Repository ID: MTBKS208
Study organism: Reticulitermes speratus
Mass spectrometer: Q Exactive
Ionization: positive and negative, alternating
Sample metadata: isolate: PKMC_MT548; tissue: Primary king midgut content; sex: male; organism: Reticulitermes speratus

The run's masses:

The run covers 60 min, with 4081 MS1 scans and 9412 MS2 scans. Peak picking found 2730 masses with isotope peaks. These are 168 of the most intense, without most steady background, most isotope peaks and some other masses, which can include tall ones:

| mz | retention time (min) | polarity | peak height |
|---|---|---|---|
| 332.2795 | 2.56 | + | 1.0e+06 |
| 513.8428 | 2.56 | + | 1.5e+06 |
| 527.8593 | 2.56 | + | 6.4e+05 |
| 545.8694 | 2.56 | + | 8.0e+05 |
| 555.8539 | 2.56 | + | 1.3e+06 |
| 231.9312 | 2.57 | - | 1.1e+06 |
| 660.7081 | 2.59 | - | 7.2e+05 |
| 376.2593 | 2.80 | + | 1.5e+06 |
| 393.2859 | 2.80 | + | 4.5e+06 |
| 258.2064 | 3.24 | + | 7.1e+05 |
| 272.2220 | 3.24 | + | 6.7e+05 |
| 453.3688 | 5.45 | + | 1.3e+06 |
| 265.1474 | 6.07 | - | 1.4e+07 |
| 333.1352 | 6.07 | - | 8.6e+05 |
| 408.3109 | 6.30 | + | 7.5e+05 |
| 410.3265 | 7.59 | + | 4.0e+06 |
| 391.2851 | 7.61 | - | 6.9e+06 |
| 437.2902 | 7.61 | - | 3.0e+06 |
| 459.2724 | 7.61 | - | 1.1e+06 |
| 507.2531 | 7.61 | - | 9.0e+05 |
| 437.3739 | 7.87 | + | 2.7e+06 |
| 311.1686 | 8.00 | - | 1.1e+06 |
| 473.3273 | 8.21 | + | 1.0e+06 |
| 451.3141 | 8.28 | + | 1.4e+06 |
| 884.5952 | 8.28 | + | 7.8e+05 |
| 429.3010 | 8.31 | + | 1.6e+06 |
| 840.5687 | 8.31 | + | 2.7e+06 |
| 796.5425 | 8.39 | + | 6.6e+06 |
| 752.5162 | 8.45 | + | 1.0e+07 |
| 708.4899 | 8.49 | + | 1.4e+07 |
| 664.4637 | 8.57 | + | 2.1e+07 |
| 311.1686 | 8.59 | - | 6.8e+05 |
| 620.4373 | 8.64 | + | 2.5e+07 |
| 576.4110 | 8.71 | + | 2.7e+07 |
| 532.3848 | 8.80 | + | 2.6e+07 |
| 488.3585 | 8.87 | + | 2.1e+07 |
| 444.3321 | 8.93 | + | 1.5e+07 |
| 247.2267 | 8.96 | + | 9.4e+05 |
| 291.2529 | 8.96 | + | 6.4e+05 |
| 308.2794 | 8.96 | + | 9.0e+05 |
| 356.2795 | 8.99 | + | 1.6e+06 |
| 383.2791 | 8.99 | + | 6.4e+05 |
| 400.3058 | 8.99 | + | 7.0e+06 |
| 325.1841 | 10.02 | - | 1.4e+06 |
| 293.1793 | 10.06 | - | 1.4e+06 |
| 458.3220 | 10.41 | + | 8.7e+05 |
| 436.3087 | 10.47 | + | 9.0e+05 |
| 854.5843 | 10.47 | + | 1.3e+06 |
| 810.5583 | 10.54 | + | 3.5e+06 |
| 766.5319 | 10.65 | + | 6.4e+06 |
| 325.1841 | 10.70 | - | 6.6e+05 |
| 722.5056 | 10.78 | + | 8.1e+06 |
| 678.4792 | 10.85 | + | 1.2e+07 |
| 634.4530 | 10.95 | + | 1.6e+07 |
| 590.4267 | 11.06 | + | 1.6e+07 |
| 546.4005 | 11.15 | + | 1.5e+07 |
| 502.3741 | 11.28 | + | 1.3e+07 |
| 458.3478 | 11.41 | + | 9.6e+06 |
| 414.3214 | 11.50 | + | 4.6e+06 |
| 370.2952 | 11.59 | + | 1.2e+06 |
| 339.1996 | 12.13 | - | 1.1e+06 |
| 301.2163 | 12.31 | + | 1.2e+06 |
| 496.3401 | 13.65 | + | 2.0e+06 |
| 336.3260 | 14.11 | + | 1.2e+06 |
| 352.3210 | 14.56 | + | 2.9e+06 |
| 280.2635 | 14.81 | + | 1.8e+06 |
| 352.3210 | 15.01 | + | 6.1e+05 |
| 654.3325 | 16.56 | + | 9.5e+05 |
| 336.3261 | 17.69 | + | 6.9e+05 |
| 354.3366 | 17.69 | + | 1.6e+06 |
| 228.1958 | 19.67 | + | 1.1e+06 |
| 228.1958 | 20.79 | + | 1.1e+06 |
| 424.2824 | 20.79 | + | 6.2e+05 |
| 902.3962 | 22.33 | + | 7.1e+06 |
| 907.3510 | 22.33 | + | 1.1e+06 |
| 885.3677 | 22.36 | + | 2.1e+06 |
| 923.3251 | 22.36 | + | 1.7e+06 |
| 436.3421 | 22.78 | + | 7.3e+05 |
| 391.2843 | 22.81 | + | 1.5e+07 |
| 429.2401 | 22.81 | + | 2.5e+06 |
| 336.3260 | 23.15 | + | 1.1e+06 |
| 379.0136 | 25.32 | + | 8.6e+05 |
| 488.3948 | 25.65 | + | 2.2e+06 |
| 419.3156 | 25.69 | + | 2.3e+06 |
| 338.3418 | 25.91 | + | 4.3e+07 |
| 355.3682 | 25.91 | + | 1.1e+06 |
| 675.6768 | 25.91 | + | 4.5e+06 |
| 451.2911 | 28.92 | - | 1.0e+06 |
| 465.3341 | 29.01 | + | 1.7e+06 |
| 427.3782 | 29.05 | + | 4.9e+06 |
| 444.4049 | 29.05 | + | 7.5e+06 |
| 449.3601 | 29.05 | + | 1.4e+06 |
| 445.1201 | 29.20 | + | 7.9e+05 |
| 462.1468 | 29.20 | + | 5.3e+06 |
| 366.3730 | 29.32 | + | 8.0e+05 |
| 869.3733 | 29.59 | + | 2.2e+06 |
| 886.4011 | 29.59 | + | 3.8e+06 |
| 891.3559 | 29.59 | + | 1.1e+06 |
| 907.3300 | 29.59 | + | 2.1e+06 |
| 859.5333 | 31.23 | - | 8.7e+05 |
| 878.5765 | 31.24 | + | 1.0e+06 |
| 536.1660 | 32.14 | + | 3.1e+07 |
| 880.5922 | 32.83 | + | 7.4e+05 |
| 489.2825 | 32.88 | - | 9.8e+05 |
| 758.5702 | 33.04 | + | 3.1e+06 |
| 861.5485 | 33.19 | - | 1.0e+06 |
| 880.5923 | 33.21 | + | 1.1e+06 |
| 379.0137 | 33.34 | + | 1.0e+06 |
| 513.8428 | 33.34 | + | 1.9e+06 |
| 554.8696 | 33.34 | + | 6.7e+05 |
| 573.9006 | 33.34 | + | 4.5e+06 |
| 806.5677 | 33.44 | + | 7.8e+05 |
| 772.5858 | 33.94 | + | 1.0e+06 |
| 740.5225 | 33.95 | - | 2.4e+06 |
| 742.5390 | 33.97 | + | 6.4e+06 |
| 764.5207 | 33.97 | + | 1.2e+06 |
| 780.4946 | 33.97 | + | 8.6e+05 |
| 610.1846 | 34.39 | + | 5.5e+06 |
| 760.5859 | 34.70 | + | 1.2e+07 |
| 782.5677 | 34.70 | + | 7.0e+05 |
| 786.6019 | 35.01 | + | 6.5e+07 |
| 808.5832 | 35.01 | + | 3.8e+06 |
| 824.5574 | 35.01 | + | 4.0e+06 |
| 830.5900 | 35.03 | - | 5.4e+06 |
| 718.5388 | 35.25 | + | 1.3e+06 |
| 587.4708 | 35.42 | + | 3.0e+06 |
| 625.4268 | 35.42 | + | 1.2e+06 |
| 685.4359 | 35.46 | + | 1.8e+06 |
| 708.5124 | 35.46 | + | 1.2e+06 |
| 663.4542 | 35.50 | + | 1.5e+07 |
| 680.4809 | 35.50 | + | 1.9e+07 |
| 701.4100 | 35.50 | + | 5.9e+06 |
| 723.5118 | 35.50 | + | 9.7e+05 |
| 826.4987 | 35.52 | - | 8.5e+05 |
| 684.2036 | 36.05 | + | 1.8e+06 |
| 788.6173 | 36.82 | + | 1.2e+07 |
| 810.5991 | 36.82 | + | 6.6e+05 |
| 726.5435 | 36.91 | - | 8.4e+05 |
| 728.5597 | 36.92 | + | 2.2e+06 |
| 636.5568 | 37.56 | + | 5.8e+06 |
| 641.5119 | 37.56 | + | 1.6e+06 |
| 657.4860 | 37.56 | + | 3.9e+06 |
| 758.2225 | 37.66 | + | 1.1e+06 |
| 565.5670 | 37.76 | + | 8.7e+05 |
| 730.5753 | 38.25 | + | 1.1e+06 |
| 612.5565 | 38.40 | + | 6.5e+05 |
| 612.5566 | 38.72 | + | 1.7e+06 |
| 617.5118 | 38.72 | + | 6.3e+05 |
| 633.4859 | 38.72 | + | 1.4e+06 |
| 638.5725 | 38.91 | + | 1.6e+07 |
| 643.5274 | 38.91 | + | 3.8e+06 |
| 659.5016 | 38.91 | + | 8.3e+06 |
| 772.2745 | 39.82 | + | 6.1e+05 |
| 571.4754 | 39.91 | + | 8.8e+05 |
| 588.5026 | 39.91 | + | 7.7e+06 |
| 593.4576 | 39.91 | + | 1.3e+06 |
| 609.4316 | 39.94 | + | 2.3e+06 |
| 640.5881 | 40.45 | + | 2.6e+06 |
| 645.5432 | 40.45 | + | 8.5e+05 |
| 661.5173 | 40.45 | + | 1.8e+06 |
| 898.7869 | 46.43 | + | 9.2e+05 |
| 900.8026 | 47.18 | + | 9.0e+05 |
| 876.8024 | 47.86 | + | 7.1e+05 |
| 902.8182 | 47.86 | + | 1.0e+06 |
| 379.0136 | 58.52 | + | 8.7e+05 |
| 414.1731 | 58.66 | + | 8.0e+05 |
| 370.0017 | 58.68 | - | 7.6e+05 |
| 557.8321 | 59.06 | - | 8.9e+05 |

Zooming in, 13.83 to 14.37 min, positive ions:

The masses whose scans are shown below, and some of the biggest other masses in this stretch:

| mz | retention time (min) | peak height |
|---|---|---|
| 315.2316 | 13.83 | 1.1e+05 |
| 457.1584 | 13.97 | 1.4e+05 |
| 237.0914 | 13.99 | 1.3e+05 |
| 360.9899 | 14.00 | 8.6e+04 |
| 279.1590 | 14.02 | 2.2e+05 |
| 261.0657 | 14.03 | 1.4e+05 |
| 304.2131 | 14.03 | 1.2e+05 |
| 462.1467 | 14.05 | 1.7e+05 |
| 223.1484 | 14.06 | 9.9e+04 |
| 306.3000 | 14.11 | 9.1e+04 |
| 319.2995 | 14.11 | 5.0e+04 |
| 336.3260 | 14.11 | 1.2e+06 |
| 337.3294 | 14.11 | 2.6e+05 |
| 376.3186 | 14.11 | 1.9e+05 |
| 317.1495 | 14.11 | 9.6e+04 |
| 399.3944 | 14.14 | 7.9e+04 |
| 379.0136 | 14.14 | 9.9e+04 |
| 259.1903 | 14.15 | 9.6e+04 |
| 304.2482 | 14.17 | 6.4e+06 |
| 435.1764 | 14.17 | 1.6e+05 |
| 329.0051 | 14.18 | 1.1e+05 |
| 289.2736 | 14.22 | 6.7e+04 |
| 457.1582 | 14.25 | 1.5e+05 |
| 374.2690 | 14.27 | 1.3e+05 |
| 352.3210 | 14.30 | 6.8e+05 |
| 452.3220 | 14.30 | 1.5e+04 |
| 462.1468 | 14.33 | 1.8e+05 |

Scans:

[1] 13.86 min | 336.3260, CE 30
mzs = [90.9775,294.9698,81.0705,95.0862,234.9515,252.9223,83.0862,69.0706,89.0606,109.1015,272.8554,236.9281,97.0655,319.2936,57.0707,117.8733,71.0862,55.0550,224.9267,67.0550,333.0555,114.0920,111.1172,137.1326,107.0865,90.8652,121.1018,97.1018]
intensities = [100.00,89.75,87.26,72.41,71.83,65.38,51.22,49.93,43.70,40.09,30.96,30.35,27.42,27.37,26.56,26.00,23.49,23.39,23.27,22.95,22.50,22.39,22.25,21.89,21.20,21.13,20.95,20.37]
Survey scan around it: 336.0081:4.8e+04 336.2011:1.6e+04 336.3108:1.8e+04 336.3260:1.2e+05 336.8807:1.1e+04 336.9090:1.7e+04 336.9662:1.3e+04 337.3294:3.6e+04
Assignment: Best ion formula, uncertain: C22H42NO+. Some main peaks are unassigned, so the spectrum may be mixed. The spectrum may be mixed.

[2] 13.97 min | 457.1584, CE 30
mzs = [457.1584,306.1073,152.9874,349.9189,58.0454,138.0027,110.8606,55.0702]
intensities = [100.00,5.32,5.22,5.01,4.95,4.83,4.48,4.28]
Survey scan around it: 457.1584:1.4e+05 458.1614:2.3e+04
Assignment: The ion is C21H26N2NaO8+. Another ion of the same compound would help confirm this.

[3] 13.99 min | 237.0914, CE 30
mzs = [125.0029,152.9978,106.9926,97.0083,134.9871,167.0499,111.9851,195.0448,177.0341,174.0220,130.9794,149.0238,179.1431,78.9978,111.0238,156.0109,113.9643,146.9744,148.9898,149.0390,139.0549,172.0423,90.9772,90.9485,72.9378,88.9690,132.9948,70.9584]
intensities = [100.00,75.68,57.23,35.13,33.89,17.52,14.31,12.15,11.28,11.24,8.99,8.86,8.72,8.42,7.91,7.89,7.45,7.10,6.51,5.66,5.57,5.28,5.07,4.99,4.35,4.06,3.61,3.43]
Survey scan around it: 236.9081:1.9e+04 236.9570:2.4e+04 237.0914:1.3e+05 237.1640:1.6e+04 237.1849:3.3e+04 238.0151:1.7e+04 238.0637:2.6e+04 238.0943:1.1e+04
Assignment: Mass differences fit C3H6 to 195.0448. Formula: undetermined. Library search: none.

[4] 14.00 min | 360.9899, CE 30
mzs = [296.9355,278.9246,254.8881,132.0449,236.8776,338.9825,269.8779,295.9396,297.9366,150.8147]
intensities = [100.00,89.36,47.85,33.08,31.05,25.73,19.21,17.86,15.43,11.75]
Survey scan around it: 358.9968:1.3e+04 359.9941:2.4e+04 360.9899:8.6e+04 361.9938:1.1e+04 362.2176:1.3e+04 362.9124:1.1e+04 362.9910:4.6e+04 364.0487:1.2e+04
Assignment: Likely inorganic or metal-containing ion. (p = 0.80)

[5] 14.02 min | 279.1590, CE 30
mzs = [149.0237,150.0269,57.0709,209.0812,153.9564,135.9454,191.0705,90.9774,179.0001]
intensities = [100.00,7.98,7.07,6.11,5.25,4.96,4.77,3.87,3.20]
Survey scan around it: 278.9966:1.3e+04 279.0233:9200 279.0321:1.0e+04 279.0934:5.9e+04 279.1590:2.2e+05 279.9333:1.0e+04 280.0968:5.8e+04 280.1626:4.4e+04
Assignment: Likely formula C16H22O4 ([M+H]+, ion C16H23O4+). (p = 0.93). Class: Benzene and substituted derivatives. This scan alone may not settle the call.
Annotated peaks:
57.0709 = C4H9+
149.0237 = C8H5O3+
191.0705 = C11H11O3+ (loss of C5H12O)
209.0812 = C11H13O4+ (loss of C5H10)

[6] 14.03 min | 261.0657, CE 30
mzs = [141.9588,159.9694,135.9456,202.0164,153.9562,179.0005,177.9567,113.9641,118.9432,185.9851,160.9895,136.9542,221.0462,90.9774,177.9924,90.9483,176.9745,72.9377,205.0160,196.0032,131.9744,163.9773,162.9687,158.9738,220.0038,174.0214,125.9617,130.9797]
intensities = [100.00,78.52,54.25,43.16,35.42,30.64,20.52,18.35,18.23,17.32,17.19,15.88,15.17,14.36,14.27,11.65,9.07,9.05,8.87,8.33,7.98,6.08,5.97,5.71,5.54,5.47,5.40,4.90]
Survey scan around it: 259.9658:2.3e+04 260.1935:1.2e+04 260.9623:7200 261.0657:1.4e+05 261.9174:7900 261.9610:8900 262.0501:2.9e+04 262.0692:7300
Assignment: Probably not a sample metabolite as such: iron adduct ion, FeC9H19NO4+. (p = 0.83)

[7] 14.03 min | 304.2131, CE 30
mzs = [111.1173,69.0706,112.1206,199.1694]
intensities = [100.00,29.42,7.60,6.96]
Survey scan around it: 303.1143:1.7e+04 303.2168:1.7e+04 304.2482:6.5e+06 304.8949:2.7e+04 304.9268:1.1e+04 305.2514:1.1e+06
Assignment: Formula: undetermined. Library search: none. The spectrum may be mixed.

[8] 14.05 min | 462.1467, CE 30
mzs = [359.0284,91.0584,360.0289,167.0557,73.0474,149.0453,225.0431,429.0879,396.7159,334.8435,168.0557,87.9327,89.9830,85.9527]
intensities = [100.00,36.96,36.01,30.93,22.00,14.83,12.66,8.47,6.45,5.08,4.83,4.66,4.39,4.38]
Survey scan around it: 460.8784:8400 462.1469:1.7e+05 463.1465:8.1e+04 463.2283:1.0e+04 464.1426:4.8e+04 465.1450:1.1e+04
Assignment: Likely siloxane background ion. (p = 0.95)

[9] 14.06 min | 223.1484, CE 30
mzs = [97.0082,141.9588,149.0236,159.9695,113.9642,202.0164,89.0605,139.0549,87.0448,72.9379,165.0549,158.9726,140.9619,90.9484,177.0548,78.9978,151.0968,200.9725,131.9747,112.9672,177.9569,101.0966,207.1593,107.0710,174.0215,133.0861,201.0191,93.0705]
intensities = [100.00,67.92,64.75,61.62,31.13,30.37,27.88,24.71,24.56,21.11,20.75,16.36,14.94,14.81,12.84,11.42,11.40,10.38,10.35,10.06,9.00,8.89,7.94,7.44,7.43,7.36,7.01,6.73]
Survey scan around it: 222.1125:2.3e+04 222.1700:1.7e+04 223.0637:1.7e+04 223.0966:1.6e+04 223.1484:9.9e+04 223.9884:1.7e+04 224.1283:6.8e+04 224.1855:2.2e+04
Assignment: Formula: undetermined. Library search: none.

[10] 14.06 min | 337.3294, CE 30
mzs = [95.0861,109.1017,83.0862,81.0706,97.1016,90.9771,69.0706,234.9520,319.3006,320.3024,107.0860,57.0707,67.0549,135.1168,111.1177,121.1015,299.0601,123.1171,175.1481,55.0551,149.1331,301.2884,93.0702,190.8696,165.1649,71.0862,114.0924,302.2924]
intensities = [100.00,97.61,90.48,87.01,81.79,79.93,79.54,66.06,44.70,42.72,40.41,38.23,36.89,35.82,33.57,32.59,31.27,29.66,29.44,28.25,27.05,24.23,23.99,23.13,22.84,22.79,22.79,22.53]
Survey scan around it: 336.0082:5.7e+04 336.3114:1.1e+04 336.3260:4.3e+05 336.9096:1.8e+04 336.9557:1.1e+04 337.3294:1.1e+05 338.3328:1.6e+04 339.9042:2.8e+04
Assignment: The ion is C22H42NO+. What was isolated is the M+1 isotope of that ion. (p = 0.96)

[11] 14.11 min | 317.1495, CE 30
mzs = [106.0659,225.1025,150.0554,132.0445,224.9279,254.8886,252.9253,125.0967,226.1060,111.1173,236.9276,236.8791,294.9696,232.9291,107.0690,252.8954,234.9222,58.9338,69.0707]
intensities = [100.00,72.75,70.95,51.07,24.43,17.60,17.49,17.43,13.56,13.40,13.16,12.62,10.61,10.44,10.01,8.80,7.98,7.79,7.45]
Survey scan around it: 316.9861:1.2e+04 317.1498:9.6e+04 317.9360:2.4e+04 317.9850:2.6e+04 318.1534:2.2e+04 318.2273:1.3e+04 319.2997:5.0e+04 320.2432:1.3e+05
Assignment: Candidate ion formulas, none certain: C17H21N2O4+, score 0.91. Top candidate: [M+H]+ of C17H20N2O4. Under C17H21N2O4+: fragments: 225.1025 C14H13N2O+, 150.0554 C8H8NO2+, 132.0445 C8H6NO+, 125.0967 C8H13O+, 111.1173 C8H15+, 106.0659 C7H8N+, 69.0707 C5H9+. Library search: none.

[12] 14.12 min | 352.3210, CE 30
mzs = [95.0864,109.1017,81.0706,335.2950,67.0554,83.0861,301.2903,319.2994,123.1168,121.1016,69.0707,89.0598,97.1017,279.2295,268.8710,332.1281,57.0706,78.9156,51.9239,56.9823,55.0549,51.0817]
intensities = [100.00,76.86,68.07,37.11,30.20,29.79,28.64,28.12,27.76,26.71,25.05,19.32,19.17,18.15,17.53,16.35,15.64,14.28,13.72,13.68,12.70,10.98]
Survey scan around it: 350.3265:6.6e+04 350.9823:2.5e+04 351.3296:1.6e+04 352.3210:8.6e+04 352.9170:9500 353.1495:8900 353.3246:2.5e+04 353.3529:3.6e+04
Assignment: Likely formula C22H38O2 ([M+NH4]+, ion C22H42NO2+). (p = 0.85). Class: Fatty Acyls.
Annotated peaks:
55.0549 = C4H7+
57.0706 = C4H9+
67.0554 = C5H7+
69.0707 = C5H9+
81.0706 = C6H9+
83.0861 = C6H11+
95.0864 = C7H11+
97.1017 = C7H13+
109.1017 = C8H13+
121.1016 = C9H13+
123.1168 = C9H15+
335.2950 = C22H39O2+ (loss of NH3)

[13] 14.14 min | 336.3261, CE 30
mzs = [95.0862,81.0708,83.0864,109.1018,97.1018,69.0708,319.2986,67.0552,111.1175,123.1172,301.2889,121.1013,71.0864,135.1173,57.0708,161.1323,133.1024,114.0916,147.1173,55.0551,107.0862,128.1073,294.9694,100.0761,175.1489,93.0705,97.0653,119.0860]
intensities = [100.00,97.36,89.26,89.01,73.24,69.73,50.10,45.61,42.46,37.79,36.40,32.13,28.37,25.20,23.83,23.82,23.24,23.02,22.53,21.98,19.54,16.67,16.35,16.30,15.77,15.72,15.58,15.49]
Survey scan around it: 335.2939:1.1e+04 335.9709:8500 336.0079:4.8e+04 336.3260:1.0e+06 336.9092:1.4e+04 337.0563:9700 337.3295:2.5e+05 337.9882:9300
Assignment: Likely formula C22H41NO ([M+H]+, ion C22H42NO+). (p = 0.92).
Annotated peaks:
55.0551 = C4H7+
57.0708 = C4H9+
67.0552 = C5H7+
69.0708 = C5H9+
71.0864 = C5H11+
81.0708 = C6H9+
83.0864 = C6H11+
93.0705 = C7H9+
95.0862 = C7H11+
97.0653 = C6H9O+
97.1018 = C7H13+
100.0761 = C5H10NO+
107.0862 = C8H11+
109.1018 = C8H13+
111.1175 = C8H15+
114.0916 = C6H12NO+
119.0860 = C9H11+
121.1013 = C9H13+
123.1172 = C9H15+
128.1073 = C7H14NO+
133.1024 = C10H13+
135.1173 = C10H15+
147.1173 = C11H15+
161.1323 = C12H17+
175.1489 = C13H19+
301.2889 = C22H37+ (loss of H2O + NH3)

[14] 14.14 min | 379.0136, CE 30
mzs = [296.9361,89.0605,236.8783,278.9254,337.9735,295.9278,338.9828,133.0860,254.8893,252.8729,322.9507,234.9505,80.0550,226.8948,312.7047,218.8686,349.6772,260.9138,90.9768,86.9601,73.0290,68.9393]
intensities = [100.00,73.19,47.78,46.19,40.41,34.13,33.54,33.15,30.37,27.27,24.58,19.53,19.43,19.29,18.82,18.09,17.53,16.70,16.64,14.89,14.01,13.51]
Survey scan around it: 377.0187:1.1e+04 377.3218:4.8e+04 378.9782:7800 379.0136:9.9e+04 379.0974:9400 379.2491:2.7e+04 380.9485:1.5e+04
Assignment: Likely inorganic or metal-containing ion. (p = 0.80)

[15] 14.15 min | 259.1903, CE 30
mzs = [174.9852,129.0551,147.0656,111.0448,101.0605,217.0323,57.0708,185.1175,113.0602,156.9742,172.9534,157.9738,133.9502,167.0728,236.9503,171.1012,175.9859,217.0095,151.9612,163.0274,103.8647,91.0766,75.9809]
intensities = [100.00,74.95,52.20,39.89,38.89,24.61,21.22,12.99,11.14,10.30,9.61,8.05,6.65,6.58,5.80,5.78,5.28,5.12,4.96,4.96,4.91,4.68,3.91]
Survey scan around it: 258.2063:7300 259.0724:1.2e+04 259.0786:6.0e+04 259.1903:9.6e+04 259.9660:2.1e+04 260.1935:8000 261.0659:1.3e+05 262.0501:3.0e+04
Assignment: [M+H]+ of C14H26O4; best candidate, uncertain: dibutyladipate, CCCCOC(=O)CCCCC(=O)OCCCC. (p = 0.53). Class: Fatty Acyls.
Annotated peaks:
57.0708 = C4H9+
101.0605 = C5H9O2+
111.0448 = C6H7O2+
113.0602 = C6H9O2+
129.0551 = C6H9O3+
147.0656 = C6H11O4+
171.1012 = C9H15O3+ (loss of C5H12O)
185.1175 = C10H17O3+ (loss of C4H10O)
Chance of each structure for C14H26O4 [M+H]+:
dibutyladipate, CCCCOC(=O)CCCCC(=O)OCCCC: 53%
Diisobutyl adipate, CC(C)COC(=O)CCCCC(=O)OCC(C)C: 19%
something else: 28%

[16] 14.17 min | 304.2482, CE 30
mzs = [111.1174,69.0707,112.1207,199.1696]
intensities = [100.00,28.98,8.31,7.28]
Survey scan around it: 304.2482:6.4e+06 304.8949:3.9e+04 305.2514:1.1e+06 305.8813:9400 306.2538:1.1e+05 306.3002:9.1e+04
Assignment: Likely 2,2,4-Trimethyl-1,3-pentadienol diisobutyrate, CC(C)C(=O)OCC(C)(C)C(OC(=O)C(C)C)C(C)C (C16H30O4, [M+NH4]+). (p = 0.87). Class: Carboxylic acids and derivatives.
Annotated peaks:
69.0707 = C5H9+
111.1174 = C8H15+
199.1696 = C12H23O2+
Chance of each structure for C16H30O4 [M+NH4]+:
2,2,4-Trimethyl-1,3-pentadienol diisobutyrate, CC(C)C(=O)OCC(C)(C)C(OC(=O)C(C)C)C(C)C: 87%
(3-butanoyloxy-2,2,4-trimethylpentyl) butanoate, CCCC(=O)OCC(C)(C)C(OC(=O)CCC)C(C)C: 4%
something else: 9%

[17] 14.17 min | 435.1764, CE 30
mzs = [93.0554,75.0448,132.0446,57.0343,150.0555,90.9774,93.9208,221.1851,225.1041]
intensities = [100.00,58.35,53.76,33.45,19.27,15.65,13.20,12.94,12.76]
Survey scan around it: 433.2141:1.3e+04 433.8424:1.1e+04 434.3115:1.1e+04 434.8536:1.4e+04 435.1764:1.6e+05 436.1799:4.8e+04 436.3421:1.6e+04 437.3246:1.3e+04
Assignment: Best ion formula, uncertain: C21H27N2O8+. (p = 0.63).
Annotated peaks:
57.0343 = C3H5O+
75.0448 = C3H7O2+
93.0554 = C3H9O3+
132.0446 = C8H6NO+
150.0555 = C8H8NO2+
Chance of each structure for C21H26N2O8 [M+H]+:
O=C(Nc1ccc(Cc2ccc(NC(=O)OCC(O)CO)cc2)cc1)OCC(O)CO (in silico): 18%
something else: 82%

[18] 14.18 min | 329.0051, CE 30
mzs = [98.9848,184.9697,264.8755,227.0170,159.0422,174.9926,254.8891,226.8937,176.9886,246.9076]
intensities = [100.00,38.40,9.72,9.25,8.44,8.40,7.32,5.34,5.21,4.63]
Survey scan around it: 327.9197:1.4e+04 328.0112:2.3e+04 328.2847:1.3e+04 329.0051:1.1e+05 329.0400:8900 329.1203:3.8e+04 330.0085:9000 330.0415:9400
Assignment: Likely inorganic or metal-containing ion. This scan alone may not settle the call. (p = 0.78)

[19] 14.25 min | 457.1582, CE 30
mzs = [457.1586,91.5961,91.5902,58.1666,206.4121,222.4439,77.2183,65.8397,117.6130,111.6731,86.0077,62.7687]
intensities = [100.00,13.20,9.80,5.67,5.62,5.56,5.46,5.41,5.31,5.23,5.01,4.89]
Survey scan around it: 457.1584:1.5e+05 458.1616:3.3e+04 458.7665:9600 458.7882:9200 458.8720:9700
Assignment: The ion is C21H26N2NaO8+. Another ion of the same compound would help confirm this.

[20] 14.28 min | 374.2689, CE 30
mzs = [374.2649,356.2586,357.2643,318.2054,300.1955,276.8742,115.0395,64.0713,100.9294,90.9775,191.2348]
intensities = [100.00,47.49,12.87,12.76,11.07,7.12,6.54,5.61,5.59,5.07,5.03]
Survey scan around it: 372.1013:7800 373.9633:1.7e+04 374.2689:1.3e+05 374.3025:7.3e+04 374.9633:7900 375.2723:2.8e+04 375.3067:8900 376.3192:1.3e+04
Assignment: Mass differences fit H2O to 356.2586. Candidate ion formulas, none certain: C23H36NO3+, score 0.92. Top candidate: [M+H]+ of C23H35NO3. Under C23H36NO3+: peaks explained: 356.2586 C23H34NO2+, 115.0395 C5H7O3+. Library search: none.

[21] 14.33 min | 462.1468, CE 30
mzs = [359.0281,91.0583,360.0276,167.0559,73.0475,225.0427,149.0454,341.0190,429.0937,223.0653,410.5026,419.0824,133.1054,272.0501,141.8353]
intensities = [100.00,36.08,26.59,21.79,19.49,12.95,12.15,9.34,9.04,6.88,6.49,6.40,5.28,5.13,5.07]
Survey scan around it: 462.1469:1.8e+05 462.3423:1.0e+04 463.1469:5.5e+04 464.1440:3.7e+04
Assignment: Likely siloxane background ion. (p = 0.95)

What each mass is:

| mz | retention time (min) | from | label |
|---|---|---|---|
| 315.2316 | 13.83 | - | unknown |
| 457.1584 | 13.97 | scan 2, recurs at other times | probably C21H26N2NaO8+ (perhaps background, or a peak's tail) |
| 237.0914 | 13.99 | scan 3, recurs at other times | unknown (perhaps background, or a peak's tail) |
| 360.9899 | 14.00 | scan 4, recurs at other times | probably an inorganic or metal-containing ion (perhaps background, or a peak's tail) |
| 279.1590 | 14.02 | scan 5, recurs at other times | probably C16H22O4 [M+H]+ (perhaps background, or a peak's tail) |
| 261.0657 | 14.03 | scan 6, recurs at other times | probably an iron adduct ion (perhaps background, or a peak's tail) |
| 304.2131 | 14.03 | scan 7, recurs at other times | unknown (perhaps background, or a peak's tail) |
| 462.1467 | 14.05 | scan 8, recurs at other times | probably a siloxane background ion (perhaps background, or a peak's tail) |
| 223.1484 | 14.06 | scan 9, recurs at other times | unknown (perhaps background, or a peak's tail) |
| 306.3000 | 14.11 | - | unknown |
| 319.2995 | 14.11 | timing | probably [M+H-NH3]+ of the molecule that gives 336.3260 (C22H41NO) |
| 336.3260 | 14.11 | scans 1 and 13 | probably C22H41NO [M+H]+ |
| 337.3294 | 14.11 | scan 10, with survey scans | probably an isotope peak of 336.3260 |
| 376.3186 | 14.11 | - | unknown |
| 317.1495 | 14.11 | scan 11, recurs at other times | unknown (perhaps background, or a peak's tail) |
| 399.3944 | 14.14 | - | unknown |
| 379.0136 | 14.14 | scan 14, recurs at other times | probably an inorganic or metal-containing ion (perhaps background, or a peak's tail) |
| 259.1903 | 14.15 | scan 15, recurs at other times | tentatively dibutyladipate, C14H26O4 [M+H]+, usually a lab contaminant (perhaps background, or a peak's tail) |
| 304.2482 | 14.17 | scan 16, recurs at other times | likely 2,2,4-Trimethyl-1,3-pentadienol diisobutyrate, C16H30O4 [M+NH4]+, usually a lab contaminant (perhaps background, or a peak's tail) |
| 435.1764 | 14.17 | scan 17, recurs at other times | tentatively C21H27N2O8+ (perhaps background, or a peak's tail) |
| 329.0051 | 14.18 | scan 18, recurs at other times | probably an inorganic or metal-containing ion (perhaps background, or a peak's tail) |
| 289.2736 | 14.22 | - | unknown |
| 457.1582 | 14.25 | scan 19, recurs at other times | probably C21H26N2NaO8+ (perhaps background, or a peak's tail) |
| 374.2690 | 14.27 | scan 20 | unknown |
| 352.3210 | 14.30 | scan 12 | probably C22H38O2 [M+NH4]+ |
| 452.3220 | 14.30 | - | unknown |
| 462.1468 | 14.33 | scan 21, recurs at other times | probably a siloxane background ion (perhaps background, or a peak's tail) |

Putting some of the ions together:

- At 14.11 min, 2 masses probably come from one molecule, C22H41NO: 336.3260 [M+H]+ and 319.2995 [M+H-NH3]+.